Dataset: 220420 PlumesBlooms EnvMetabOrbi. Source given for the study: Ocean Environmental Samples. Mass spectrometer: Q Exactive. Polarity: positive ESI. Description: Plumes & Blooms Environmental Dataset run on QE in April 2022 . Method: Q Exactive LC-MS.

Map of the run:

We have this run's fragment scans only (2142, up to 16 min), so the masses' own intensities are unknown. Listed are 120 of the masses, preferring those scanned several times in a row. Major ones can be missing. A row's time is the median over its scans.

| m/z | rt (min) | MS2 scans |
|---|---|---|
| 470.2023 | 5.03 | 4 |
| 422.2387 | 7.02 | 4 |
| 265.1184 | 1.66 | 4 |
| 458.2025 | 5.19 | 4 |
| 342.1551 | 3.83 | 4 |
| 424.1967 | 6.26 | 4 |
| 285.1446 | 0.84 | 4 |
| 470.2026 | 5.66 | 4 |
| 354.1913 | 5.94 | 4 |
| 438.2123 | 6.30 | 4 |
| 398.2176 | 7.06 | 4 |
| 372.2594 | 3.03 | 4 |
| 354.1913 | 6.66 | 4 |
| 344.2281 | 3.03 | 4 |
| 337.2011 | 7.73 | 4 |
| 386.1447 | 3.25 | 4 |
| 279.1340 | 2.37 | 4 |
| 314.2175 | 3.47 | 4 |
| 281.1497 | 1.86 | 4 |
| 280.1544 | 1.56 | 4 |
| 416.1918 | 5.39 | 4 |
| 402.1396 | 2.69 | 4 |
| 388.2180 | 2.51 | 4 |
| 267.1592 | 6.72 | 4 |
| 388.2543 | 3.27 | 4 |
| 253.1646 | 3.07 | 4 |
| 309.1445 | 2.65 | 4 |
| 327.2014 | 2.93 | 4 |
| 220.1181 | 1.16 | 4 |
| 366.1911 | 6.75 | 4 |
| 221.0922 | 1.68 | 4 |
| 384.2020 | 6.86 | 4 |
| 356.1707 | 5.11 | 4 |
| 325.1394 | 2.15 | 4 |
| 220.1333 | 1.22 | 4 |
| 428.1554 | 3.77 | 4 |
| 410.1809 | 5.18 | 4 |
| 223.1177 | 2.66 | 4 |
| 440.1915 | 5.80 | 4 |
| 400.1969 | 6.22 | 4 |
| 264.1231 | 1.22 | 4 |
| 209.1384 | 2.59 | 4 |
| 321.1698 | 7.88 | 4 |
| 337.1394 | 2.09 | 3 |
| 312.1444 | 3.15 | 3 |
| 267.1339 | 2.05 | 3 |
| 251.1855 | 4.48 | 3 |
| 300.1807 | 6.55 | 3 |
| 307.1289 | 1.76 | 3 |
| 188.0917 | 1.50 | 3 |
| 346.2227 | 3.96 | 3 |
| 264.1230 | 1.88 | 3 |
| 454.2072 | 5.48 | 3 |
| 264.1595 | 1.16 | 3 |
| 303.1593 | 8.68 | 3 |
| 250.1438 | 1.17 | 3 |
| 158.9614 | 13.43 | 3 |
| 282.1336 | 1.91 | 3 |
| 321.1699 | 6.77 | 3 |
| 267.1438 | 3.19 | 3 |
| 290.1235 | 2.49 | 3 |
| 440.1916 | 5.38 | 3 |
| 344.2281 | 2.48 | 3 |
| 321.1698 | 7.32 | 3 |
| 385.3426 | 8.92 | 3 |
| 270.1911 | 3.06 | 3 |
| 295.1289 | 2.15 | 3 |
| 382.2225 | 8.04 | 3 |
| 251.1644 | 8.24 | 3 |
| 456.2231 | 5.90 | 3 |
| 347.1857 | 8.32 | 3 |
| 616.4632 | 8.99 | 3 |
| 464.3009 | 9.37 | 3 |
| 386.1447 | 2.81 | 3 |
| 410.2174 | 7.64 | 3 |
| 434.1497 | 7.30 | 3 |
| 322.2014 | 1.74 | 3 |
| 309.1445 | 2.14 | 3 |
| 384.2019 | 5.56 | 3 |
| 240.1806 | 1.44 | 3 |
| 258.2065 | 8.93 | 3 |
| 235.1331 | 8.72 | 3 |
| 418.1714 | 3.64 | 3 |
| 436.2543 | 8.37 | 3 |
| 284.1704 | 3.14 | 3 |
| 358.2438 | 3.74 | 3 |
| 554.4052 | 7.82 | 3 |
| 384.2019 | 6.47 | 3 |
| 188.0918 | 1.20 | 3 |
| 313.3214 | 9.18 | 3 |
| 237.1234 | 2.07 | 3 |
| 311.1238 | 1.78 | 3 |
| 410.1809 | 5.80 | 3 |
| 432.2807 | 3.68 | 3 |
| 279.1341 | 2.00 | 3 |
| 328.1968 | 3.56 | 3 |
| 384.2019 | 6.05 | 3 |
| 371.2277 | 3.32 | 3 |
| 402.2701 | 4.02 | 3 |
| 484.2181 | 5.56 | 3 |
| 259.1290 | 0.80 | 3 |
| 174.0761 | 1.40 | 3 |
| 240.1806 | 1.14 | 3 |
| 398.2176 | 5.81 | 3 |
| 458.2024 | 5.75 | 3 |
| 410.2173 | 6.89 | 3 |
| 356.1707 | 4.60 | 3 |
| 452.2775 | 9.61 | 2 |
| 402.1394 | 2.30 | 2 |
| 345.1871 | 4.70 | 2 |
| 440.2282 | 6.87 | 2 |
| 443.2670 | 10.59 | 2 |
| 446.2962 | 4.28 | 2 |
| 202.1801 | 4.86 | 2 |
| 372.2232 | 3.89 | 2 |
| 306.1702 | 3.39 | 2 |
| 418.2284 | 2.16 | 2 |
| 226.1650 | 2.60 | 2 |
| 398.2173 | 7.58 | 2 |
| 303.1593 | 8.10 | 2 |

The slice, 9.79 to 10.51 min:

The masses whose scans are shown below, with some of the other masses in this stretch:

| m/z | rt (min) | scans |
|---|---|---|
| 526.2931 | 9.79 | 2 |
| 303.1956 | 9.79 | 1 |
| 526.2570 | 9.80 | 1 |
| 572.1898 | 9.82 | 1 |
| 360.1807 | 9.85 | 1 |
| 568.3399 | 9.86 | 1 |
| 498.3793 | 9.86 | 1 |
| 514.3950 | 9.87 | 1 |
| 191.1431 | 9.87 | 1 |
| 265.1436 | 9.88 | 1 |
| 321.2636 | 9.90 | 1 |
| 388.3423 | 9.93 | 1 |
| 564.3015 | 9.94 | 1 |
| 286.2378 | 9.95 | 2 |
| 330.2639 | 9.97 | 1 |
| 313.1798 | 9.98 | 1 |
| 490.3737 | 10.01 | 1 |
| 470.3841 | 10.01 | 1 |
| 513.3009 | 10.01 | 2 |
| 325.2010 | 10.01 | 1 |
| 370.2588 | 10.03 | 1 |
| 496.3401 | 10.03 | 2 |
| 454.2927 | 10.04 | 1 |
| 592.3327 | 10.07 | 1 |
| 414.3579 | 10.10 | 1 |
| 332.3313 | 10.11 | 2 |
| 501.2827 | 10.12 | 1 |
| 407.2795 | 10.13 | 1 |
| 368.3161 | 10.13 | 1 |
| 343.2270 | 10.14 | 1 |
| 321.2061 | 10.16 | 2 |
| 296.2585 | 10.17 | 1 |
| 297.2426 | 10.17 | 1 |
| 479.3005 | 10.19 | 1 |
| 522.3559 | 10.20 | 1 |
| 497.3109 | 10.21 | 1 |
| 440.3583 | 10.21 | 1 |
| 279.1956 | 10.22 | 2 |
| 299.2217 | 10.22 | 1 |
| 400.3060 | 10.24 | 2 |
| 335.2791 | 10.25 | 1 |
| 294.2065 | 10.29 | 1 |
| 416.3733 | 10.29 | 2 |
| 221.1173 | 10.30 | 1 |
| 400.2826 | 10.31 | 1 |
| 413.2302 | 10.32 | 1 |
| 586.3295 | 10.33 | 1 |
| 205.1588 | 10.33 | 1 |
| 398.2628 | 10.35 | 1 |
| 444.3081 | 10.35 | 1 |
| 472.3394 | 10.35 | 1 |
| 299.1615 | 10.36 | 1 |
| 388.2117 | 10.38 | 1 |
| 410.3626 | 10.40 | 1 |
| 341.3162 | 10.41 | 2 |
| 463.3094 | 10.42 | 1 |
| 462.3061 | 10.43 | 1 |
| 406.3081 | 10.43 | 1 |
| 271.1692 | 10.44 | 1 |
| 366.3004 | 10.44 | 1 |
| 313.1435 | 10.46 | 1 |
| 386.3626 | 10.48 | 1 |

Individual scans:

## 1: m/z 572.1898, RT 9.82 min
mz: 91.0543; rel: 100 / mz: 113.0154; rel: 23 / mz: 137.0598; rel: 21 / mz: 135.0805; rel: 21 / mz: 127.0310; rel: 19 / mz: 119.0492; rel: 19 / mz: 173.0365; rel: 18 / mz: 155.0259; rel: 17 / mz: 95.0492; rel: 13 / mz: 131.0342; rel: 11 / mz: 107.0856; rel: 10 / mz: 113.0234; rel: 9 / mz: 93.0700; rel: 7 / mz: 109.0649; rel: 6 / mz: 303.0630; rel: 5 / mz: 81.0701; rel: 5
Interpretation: Formula candidates: C25H35NO12P+ 0.22. Small ions: 137.0598 C8H9O2+, 135.0805 C9H11O+, 131.0342 C5H7O4+, 113.0234 C5H5O3+, 109.0649 C7H9O+, 107.0856 C8H11+, 95.0492 C6H7O+, 93.0700 C7H9+, 91.0543 C7H7+. Possible markers: 91.0543 (benzyl or tropylium).

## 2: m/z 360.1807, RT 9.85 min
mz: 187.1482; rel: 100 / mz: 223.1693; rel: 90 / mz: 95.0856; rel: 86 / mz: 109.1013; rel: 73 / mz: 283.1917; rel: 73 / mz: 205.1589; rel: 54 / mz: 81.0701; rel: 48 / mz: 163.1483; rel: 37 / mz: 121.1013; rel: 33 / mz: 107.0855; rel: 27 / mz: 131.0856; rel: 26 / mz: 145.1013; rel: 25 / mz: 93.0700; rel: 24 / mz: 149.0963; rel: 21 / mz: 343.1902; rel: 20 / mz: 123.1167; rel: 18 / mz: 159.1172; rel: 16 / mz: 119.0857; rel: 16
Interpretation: The ion is C20H26NO5+.
Annotated peaks: 81.0701 = C6H9+; 93.0700 = C7H9+; 95.0856 = C7H11+; 107.0855 = C8H11+; 109.1013 = C8H13+; 119.0857 = C9H11+; 121.1013 = C9H13+; 123.1167 = C9H15+; 131.0856 = C10H11+; 145.1013 = C11H13+; 149.0963 = C10H13O+; 159.1172 = C12H15+; 163.1483 = C12H19+ (loss of C8H7NO5); 187.1482 = C14H19+ (loss of C6H7NO5); 205.1589 = C14H21O+ (loss of C6H5NO4); 223.1693 = C14H23O2+ (loss of C6H3NO3)

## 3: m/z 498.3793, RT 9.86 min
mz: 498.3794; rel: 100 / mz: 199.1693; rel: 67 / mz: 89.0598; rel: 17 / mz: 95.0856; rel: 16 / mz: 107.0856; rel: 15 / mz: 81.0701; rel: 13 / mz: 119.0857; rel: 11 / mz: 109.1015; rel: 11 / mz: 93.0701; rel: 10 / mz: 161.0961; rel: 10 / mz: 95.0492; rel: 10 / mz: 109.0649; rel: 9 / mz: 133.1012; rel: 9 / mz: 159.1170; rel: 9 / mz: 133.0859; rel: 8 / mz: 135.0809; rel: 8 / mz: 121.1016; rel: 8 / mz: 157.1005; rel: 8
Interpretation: Best ion formula, uncertain: C28H52NO6+.
Annotated peaks: 81.0701 = C6H9+; 93.0701 = C7H9+; 95.0492 = C6H7O+; 95.0856 = C7H11+; 107.0856 = C8H11+; 109.0649 = C7H9O+; 109.1015 = C8H13+; 119.0857 = C9H11+; 121.1016 = C9H13+; 133.1012 = C10H13+; 135.0809 = C9H11O+; 157.1005 = C12H13+; 159.1170 = C12H15+; 161.0961 = C11H13O+; 199.1693 = C12H23O2+; 498.3794 = precursor

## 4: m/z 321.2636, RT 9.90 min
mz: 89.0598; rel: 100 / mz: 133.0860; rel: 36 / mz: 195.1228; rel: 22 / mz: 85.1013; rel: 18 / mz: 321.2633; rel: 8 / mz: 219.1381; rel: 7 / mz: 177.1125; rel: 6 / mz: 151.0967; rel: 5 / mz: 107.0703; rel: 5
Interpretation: The ion is C17H37O5+. Class: Organooxygen compounds.
Annotated peaks: 85.1013 = C6H13+; 107.0703 = C4H11O3+; 151.0967 = C6H15O4+ (loss of C11H22O); 195.1228 = C8H19O5+ (loss of C9H18); 321.2633 = precursor

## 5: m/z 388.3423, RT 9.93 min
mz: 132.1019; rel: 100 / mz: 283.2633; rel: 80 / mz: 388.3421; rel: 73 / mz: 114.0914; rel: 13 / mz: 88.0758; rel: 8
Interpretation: The ion is C22H46NO4+. Class: Fatty Acyls.
Annotated peaks: 88.0758 = C4H10NO+; 114.0914 = C6H12NO+; 132.1019 = C6H14NO2+; 283.2633 = C18H35O2+ (loss of C4H11NO2); 388.3421 = precursor

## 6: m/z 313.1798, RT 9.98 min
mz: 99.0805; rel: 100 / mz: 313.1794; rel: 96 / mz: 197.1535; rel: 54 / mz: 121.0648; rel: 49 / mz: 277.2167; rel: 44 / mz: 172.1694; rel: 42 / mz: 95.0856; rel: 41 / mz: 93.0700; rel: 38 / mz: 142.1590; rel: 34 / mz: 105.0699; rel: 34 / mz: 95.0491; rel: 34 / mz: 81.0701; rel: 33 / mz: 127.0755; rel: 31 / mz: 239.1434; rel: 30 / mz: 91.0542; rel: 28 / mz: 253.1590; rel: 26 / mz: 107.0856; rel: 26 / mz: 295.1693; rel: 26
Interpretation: The ion is C20H25O3+.
Annotated peaks: 81.0701 = C6H9+; 91.0542 = C7H7+; 93.0700 = C7H9+; 95.0491 = C6H7O+; 95.0856 = C7H11+; 99.0805 = C6H11O+; 105.0699 = C8H9+; 107.0856 = C8H11+; 121.0648 = C8H9O+ (loss of C12H16O2); 127.0755 = C7H11O2+ (loss of C13H14O); 197.1535 = C12H21O2+ (loss of C8H4O); 239.1434 = C17H19O+ (loss of C3H6O2); 253.1590 = C18H21O+ (loss of C2H4O2); 295.1693 = C20H23O2+ (loss of H2O); 313.1794 = precursor

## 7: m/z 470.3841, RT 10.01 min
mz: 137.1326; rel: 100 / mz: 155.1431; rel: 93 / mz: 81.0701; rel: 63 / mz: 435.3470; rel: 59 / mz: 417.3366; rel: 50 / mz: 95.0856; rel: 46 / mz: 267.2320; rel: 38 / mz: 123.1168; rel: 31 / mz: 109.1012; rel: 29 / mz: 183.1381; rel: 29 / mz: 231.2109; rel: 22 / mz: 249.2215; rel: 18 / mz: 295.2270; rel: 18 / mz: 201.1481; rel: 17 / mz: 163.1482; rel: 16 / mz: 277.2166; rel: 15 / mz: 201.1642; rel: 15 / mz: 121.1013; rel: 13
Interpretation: The ion is C27H52NO5+.
Annotated peaks: 81.0701 = C6H9+; 95.0856 = C7H11+; 109.1012 = C8H13+; 121.1013 = C9H13+; 123.1168 = C9H15+; 137.1326 = C10H17+; 155.1431 = C10H19O+; 163.1482 = C12H19+; 183.1381 = C11H19O2+; 201.1481 = C11H21O3+; 201.1642 = C15H21+; 231.2109 = C17H27+; 249.2215 = C17H29O+; 267.2320 = C17H31O2+; 295.2270 = C18H31O3+ (loss of C9H21NO2); 417.3366 = C27H45O3+ (loss of 2 H2O + NH3); 435.3470 = C27H47O4+ (loss of H2O + NH3)

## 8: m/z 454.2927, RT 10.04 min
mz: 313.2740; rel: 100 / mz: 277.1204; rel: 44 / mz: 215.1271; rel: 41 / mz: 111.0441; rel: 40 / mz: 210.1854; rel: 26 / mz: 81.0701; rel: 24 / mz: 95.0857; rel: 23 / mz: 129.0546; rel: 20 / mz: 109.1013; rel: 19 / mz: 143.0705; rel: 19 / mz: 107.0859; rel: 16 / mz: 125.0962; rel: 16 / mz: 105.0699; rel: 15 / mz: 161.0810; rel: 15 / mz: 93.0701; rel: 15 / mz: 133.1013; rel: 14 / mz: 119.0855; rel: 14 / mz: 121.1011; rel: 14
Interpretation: Lipid: LPE 16:0 (C21H44NO7P, [M+H]+).
Annotated peaks: 81.0701 = C6H9+; 93.0701 = C7H9+; 95.0857 = C7H11+; 105.0699 = C8H9+; 107.0859 = C8H11+; 109.1013 = C8H13+; 111.0441 = C6H7O2+; 119.0855 = C9H11+; 121.1011 = C9H13+; 125.0962 = C8H13O+; 129.0546 = C6H9O3+; 133.1013 = C10H13+; 143.0705 = C7H11O3+; 161.0810 = C7H13O4+; 210.1854 = C13H24NO+; 215.1271 = C11H19O4+; 313.2740 = C19H37O3+ (loss of C2H8NO4P)

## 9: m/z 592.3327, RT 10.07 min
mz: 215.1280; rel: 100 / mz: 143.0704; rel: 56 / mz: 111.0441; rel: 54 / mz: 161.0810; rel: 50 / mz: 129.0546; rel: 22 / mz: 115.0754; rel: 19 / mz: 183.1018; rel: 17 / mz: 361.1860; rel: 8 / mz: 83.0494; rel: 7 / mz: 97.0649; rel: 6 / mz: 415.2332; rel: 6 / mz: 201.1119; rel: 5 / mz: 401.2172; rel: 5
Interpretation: Ion C28H50NO12+, likely [M+NH4]+ of C28H46O12; structure open.
Annotated peaks: 83.0494 = C5H7O+; 97.0649 = C6H9O+; 111.0441 = C6H7O2+; 115.0754 = C6H11O2+; 129.0546 = C6H9O3+; 143.0704 = C7H11O3+; 161.0810 = C7H13O4+; 183.1018 = C10H15O3+; 201.1119 = C10H17O4+; 215.1280 = C11H19O4+; 361.1860 = C17H29O8+; 401.2172 = C20H33O8+ (loss of C8H17NO4); 415.2332 = C21H35O8+ (loss of C7H15NO4)

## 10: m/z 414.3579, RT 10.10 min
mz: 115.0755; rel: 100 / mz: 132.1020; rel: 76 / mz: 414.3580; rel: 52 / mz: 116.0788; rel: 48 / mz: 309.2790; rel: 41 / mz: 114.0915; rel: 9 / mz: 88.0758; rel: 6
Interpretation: The ion is C24H48NO4+. Class: Fatty Acyls.
Annotated peaks: 88.0758 = C4H10NO+; 114.0915 = C6H12NO+; 115.0755 = C6H11O2+; 132.1020 = C6H14NO2+; 309.2790 = C20H37O2+ (loss of C4H11NO2); 414.3580 = precursor

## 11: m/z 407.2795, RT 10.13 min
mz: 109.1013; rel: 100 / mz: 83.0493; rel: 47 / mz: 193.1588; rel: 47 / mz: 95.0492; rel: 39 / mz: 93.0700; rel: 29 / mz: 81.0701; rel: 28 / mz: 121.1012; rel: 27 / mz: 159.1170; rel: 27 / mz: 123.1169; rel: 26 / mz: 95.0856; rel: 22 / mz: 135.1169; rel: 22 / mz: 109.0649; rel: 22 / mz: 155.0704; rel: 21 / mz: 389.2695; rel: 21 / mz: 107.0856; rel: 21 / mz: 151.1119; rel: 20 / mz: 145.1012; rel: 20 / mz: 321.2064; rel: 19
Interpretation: The ion is C24H39O5+.
Annotated peaks: 81.0701 = C6H9+; 83.0493 = C5H7O+; 93.0700 = C7H9+; 95.0492 = C6H7O+; 95.0856 = C7H11+; 107.0856 = C8H11+; 109.0649 = C7H9O+; 109.1013 = C8H13+; 121.1012 = C9H13+; 123.1169 = C9H15+; 135.1169 = C10H15+; 145.1012 = C11H13+; 151.1119 = C10H15O+; 155.0704 = C8H11O3+; 159.1170 = C12H15+; 193.1588 = C13H21O+; 321.2064 = C19H29O4+ (loss of C5H10O); 389.2695 = C24H37O4+ (loss of H2O)

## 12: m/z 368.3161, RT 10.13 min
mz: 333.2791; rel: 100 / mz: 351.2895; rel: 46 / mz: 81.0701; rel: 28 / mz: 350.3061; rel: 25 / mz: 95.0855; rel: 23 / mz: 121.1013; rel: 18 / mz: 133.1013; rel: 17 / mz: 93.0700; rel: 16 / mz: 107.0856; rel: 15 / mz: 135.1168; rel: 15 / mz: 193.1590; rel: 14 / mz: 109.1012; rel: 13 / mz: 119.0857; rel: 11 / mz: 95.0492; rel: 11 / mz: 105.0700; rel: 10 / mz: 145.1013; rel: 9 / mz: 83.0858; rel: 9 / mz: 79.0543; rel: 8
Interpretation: The ion is C22H42NO3+.
Annotated peaks: 79.0543 = C6H7+; 81.0701 = C6H9+; 83.0858 = C6H11+; 93.0700 = C7H9+; 95.0492 = C6H7O+; 95.0855 = C7H11+; 105.0700 = C8H9+; 107.0856 = C8H11+; 109.1012 = C8H13+; 119.0857 = C9H11+; 121.1013 = C9H13+; 133.1013 = C10H13+; 135.1168 = C10H15+; 145.1013 = C11H13+; 193.1590 = C13H21O+ (loss of C9H21NO2); 333.2791 = C22H37O2+ (loss of H2O + NH3); 350.3061 = C22H40NO2+ (loss of H2O); 351.2895 = C22H39O3+ (loss of NH3)

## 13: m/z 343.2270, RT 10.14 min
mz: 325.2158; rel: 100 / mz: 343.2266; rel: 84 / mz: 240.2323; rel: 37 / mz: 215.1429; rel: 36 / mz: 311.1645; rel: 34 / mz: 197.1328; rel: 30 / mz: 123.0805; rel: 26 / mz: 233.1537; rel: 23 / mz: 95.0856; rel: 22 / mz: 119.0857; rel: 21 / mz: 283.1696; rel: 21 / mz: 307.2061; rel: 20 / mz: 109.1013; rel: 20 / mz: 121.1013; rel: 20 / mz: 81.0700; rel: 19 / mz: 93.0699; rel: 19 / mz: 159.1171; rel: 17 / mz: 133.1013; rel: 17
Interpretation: Likely Iloprost, CC#CCC(C)C(O)C=CC1C(O)CC2CC(=CCCCC(=O)O)CC21 (C22H32O4, [M+H-H2O]+).
Annotated peaks: 81.0700 = C6H9+ from *C(C)CC#CC; 93.0699 = C7H9+; 95.0856 = C7H11+; 109.1013 = C8H13+; 119.0857 = C9H11+; 121.1013 = C9H13+; 123.0805 = C8H11O+; 133.1013 = C10H13+; 159.1171 = C12H15+ (loss of C10H16O3); 197.1328 = C15H17+ (loss of C7H14O3); 215.1429 = C15H19O+ (loss of C7H12O2); 233.1537 = C15H21O2+ (loss of C7H10O); 283.1696 = C19H23O2+ (loss of C3H8O); 307.2061 = C22H27O+ (loss of 2 H2O); 325.2158 = C22H29O2+ (loss of H2O); 343.2266 = precursor
Possible structures for C22H32O4 [M+H-H2O]+ (probability): Iloprost, CC#CCC(C)C(O)C=CC1C(O)CC2CC(=CCCCC(=O)O)CC21 0.78; none of these 0.22

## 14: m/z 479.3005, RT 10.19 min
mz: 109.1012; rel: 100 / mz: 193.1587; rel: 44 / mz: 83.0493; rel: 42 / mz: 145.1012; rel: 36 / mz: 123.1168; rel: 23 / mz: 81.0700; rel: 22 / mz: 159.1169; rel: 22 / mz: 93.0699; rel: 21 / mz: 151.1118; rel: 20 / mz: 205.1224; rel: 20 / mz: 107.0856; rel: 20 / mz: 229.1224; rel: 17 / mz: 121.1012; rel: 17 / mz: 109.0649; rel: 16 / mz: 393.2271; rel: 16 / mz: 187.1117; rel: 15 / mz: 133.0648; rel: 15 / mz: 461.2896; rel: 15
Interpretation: The ion is C27H43O7+.
Annotated peaks: 81.0700 = C6H9+; 83.0493 = C5H7O+; 93.0699 = C7H9+; 107.0856 = C8H11+; 109.0649 = C7H9O+; 109.1012 = C8H13+; 121.1012 = C9H13+; 123.1168 = C9H15+; 133.0648 = C9H9O+; 145.1012 = C11H13+; 151.1118 = C10H15O+; 159.1169 = C12H15+; 187.1117 = C13H15O+; 193.1587 = C13H21O+; 205.1224 = C13H17O2+; 229.1224 = C15H17O2+; 393.2271 = C22H33O6+ (loss of C5H10O); 461.2896 = C27H41O6+ (loss of H2O)

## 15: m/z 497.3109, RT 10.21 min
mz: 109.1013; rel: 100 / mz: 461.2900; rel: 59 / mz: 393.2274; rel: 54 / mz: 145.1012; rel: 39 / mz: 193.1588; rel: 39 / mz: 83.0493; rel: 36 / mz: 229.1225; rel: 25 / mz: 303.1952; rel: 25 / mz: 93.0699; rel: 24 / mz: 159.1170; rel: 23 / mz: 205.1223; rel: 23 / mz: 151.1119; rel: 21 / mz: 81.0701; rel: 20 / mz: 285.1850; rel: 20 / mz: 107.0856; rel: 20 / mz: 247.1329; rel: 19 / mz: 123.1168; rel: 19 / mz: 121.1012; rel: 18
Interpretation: The ion is C27H45O8+.
Annotated peaks: 81.0701 = C6H9+; 83.0493 = C5H7O+; 93.0699 = C7H9+; 107.0856 = C8H11+; 109.1013 = C8H13+; 121.1012 = C9H13+; 123.1168 = C9H15+; 145.1012 = C11H13+; 151.1119 = C10H15O+; 159.1170 = C12H15+; 193.1588 = C13H21O+; 205.1223 = C13H17O2+; 229.1225 = C15H17O2+; 247.1329 = C15H19O3+; 303.1952 = C19H27O3+ (loss of C8H18O5); 393.2274 = C22H33O6+ (loss of C5H12O2); 461.2900 = C27H41O6+ (loss of 2 H2O)

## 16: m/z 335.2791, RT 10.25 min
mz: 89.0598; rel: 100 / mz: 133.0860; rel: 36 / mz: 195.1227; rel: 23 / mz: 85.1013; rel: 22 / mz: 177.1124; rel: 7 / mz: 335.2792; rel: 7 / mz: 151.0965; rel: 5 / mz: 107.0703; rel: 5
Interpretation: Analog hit: Tetraethyleneglycol monobutyl ether | CCCCOCCOCCOCCOCCO | [M+H]+ | delta +84.0939 | +C6H12. That gives C18H38O5 ([M+H]+). The link is tentative.
Annotated peaks: 107.0703 = C4H11O3+; 151.0965 = C6H15O4+ (loss of C12H24O); 195.1227 = C8H19O5+ (loss of C10H20); 335.2792 = precursor

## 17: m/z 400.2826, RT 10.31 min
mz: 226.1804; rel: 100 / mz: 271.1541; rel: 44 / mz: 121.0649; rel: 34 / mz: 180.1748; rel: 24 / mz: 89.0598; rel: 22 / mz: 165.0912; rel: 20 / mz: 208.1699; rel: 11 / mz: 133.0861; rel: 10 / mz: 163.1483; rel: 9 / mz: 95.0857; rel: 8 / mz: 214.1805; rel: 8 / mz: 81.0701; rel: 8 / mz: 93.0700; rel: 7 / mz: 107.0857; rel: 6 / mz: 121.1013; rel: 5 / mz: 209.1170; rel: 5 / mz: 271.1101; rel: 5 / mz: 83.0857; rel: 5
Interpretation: Small ions: 165.0912 C10H13O2+, 163.1483 C12H19+, 133.0861 C6H13O3+, 121.1013 C9H13+, 121.0649 C8H9O+, 107.0857 C8H11+, 95.0857 C7H11+, 93.0700 C7H9+, 89.0598 C4H9O2+, 81.0701 C6H9+. Possible markers: 89.0598 (polyethylene glycol unit).

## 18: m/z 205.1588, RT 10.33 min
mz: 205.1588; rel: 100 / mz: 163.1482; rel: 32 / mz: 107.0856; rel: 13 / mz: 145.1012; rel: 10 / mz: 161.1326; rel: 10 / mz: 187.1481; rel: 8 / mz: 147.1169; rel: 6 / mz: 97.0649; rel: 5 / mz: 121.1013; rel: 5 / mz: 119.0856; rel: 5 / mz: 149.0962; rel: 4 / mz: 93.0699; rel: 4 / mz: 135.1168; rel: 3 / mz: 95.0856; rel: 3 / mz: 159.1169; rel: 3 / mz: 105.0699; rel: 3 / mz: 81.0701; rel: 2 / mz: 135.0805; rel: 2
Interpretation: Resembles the [M+H-2H2O]+ spectrum of 5-hydroxyculmorin (CC1(C)C(O)CCC2(C)C3C(O)CC2(C)C(O)C31, m/z 219.1743); the precursor differs by -CH2. That gives C14H21O+. The scaffold is a hypothesis.
Annotated peaks: 81.0701 = C6H9+ (loss of C8H12O); 93.0699 = C7H9+ (loss of C7H12O); 95.0856 = C7H11+ (loss of C7H10O); 97.0649 = C6H9O+ (loss of C8H12); 105.0699 = C8H9+ (loss of C6H12O); 107.0856 = C8H11+ (loss of C6H10O); 119.0856 = C9H11+ (loss of C5H10O); 121.1013 = C9H13+ (loss of C5H8O); 135.0805 = C9H11O+ (loss of C5H10); 135.1168 = C10H15+ (loss of C4H6O); 145.1012 = C11H13+ (loss of C3H8O); 147.1169 = C11H15+ (loss of C3H6O); 149.0962 = C10H13O+ (loss of C4H8); 159.1169 = C12H15+ (loss of C2H6O); 161.1326 = C12H17+ (loss of C2H4O); 163.1482 = C12H19+ (loss of C2H2O); 187.1481 = C14H19+ (loss of H2O); 205.1588 = precursor

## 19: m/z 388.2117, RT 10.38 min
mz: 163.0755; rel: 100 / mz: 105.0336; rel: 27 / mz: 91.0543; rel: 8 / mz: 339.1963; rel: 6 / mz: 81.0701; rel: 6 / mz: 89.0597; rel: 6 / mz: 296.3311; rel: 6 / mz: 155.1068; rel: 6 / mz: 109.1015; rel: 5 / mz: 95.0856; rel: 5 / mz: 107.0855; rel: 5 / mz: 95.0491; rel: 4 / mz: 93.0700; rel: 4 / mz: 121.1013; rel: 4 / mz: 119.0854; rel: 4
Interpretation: The ion is C22H30NO5+.
Annotated peaks: 81.0701 = C6H9+; 91.0543 = C7H7+; 93.0700 = C7H9+; 95.0491 = C6H7O+; 95.0856 = C7H11+; 105.0336 = C7H5O+; 107.0855 = C8H11+; 109.1015 = C8H13+; 119.0854 = C9H11+; 121.1013 = C9H13+; 155.1068 = C9H15O2+; 163.0755 = C10H11O2+

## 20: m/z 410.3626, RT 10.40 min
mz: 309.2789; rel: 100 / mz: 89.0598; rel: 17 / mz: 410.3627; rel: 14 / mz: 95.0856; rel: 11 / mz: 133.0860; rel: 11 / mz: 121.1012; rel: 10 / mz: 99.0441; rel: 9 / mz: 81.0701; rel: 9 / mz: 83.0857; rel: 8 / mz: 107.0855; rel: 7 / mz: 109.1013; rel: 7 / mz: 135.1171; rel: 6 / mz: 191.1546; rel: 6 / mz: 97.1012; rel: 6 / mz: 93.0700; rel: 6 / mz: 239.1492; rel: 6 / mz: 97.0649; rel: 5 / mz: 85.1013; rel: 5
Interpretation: Ion C25H48NO3+, likely [M]+ of C25H48NO3; structure open.
Annotated peaks: 81.0701 = C6H9+; 83.0857 = C6H11+; 85.1013 = C6H13+; 93.0700 = C7H9+; 95.0856 = C7H11+; 97.0649 = C6H9O+; 97.1012 = C7H13+; 99.0441 = C5H7O2+; 107.0855 = C8H11+; 109.1013 = C8H13+; 121.1012 = C9H13+; 135.1171 = C10H15+; 309.2789 = C20H37O2+ (loss of C5H11NO); 410.3627 = precursor
Possible structures for C25H48NO3 [M]+ (probability): CCCCCCCCC=CCCCCCCCC(=O)OCC[N+]1(C)CCOCC1 (in silico) 0.10; none of these 0.90

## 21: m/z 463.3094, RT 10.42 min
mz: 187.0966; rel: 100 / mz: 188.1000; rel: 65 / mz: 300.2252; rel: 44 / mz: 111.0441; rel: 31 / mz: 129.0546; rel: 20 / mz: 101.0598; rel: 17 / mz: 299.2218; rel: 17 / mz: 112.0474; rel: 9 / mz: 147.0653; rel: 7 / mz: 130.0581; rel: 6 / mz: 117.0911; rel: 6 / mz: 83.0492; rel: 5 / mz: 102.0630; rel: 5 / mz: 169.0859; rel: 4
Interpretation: Ion C23H44NO8+, likely [M+NH4]+ of C23H40O8; structure open. What was isolated is the M+1 isotope of that ion.

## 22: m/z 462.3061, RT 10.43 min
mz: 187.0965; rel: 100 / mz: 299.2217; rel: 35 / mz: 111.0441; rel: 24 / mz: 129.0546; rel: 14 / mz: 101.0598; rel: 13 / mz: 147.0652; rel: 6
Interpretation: Ion C23H44NO8+, likely [M+NH4]+ of C23H40O8; structure open.
Annotated peaks: 101.0598 = C5H9O2+; 111.0441 = C6H7O2+; 129.0546 = C6H9O3+; 147.0652 = C6H11O4+; 187.0965 = C9H15O4+; 299.2217 = C17H31O4+ (loss of C6H13NO4)

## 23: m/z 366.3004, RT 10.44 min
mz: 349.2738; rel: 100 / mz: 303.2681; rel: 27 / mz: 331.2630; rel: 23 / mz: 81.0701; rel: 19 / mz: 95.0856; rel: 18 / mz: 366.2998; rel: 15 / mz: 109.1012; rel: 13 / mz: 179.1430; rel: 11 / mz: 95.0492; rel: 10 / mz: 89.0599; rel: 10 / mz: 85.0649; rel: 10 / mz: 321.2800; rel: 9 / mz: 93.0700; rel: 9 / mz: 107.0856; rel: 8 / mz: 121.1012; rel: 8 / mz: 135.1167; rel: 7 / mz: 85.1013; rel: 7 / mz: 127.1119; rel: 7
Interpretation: The ion is C22H40NO3+.
Annotated peaks: 81.0701 = C6H9+; 85.0649 = C5H9O+; 85.1013 = C6H13+; 93.0700 = C7H9+; 95.0492 = C6H7O+; 95.0856 = C7H11+; 107.0856 = C8H11+; 109.1012 = C8H13+; 121.1012 = C9H13+; 127.1119 = C8H15O+; 135.1167 = C10H15+; 179.1430 = C12H19O+ (loss of C10H21NO2); 303.2681 = C21H35O+ (loss of CH5NO2); 321.2800 = C21H37O2+ (loss of CH3NO); 331.2630 = C22H35O2+ (loss of H2O + NH3); 349.2738 = C22H37O3+ (loss of NH3); 366.2998 = precursor

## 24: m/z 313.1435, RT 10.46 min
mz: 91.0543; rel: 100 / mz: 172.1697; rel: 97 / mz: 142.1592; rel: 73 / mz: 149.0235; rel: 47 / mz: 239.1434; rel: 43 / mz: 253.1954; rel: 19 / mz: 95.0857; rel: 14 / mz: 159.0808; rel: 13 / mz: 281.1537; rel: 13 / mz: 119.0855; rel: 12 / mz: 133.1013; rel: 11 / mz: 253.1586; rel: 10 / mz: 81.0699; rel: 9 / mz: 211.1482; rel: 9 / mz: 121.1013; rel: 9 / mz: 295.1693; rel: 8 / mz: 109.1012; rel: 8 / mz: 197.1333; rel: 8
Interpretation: Ion C19H21O4+, likely [M+H]+ of C19H20O4; structure open. Class: Benzene and substituted derivatives.
Annotated peaks: 81.0699 = C6H9+; 91.0543 = C7H7+; 95.0857 = C7H11+; 109.1012 = C8H13+; 119.0855 = C9H11+ (loss of C10H10O4); 121.1013 = C9H13+ (loss of C10H8O4); 133.1013 = C10H13+ (loss of C9H8O4); 149.0235 = C8H5O3+ (loss of C11H16O); 159.0808 = C11H11O+ (loss of C8H10O3); 197.1333 = C15H17+ (loss of C4H4O4); 211.1482 = C16H19+ (loss of C3H2O4); 239.1434 = C17H19O+ (loss of C2H2O3)

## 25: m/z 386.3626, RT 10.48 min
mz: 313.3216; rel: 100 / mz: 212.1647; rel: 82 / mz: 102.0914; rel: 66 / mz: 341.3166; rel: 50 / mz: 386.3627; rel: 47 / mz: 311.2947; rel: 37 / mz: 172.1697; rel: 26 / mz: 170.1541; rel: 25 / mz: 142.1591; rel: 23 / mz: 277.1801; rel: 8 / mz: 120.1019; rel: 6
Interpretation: The ion is C23H48NO3+. Class: Fatty Acyls.
Annotated peaks: 102.0914 = C5H12NO+; 120.1019 = C5H14NO2+; 142.1591 = C9H20N+; 170.1541 = C10H20NO+; 172.1697 = C10H22NO+; 212.1647 = C12H22NO2+; 311.2947 = C20H39O2+ (loss of C3H9NO); 386.3627 = precursor
Possible structures for C23H47NO3 [M+H]+ (probability): 2-[2-hydroxyethyl(methyl)amino]ethyl octadecanoate, CCCCCCCCCCCCCCCCCC(=O)OCCN(C)CCO 0.11; none of these 0.89

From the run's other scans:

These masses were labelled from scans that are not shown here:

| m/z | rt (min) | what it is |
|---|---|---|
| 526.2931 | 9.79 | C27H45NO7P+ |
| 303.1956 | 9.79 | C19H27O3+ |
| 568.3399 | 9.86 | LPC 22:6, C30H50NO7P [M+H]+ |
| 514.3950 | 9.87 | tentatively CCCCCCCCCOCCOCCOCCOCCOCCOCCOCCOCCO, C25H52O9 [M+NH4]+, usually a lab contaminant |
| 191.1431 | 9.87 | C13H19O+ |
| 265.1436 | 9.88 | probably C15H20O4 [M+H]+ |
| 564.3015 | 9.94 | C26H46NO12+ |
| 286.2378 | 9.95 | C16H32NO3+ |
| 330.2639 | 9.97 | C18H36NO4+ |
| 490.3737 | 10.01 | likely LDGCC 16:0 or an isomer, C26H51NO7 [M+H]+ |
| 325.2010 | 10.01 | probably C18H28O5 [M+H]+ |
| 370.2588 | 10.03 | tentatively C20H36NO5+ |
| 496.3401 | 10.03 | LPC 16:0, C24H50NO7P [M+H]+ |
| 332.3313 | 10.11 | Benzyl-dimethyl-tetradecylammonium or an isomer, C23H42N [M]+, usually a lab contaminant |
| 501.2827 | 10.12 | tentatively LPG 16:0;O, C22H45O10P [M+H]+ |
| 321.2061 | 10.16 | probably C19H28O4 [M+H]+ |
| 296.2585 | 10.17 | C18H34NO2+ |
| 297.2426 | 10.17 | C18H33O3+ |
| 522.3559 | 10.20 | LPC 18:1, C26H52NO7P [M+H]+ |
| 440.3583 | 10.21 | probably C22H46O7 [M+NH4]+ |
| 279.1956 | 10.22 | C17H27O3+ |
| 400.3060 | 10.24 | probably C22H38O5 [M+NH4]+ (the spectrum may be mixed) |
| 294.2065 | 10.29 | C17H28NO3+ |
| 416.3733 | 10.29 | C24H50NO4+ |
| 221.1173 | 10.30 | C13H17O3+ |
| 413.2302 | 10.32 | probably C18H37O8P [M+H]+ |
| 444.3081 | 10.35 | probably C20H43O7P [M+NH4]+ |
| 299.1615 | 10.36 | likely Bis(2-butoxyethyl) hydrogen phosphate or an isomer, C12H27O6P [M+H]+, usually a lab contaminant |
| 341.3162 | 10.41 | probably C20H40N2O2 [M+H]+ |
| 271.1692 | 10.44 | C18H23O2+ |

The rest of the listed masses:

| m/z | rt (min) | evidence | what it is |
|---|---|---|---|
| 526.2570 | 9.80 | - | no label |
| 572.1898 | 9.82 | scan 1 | no label |
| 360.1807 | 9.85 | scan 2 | C20H26NO5+ |
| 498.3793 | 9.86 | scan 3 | tentatively C28H52NO6+ |
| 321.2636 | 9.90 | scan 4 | C17H37O5+ |
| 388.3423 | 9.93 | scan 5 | C22H46NO4+ |
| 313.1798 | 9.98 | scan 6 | C20H25O3+ |
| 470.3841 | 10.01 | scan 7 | C27H52NO5+ |
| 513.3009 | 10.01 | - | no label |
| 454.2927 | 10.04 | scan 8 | LPE 16:0, C21H44NO7P [M+H]+ |
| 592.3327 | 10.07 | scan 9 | probably C28H46O12 [M+NH4]+ |
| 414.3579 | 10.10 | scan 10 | C24H48NO4+ |
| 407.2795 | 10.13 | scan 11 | C24H39O5+ |
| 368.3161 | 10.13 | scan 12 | C22H42NO3+ |
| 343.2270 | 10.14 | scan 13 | likely Iloprost, C22H32O4 [M+H-H2O]+ |
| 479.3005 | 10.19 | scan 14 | C27H43O7+ |
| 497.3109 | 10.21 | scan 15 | C27H45O8+ |
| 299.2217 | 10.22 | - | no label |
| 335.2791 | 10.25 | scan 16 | probably C18H38O5 [M+H]+ |
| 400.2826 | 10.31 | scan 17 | no label |
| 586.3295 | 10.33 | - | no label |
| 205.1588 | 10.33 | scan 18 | C14H21O+ |
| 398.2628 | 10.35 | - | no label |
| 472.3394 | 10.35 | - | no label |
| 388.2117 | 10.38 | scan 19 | C22H30NO5+ |
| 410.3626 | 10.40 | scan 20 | probably C25H48NO3 [M]+ |
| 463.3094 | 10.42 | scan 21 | perhaps an isotope peak of C23H44NO8+ |
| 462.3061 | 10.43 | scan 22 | probably C23H40O8 [M+NH4]+ |
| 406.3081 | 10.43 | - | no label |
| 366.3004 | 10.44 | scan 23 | C22H40NO3+ |
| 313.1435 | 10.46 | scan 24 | probably C19H20O4 [M+H]+ |
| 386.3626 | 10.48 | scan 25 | C23H48NO3+ |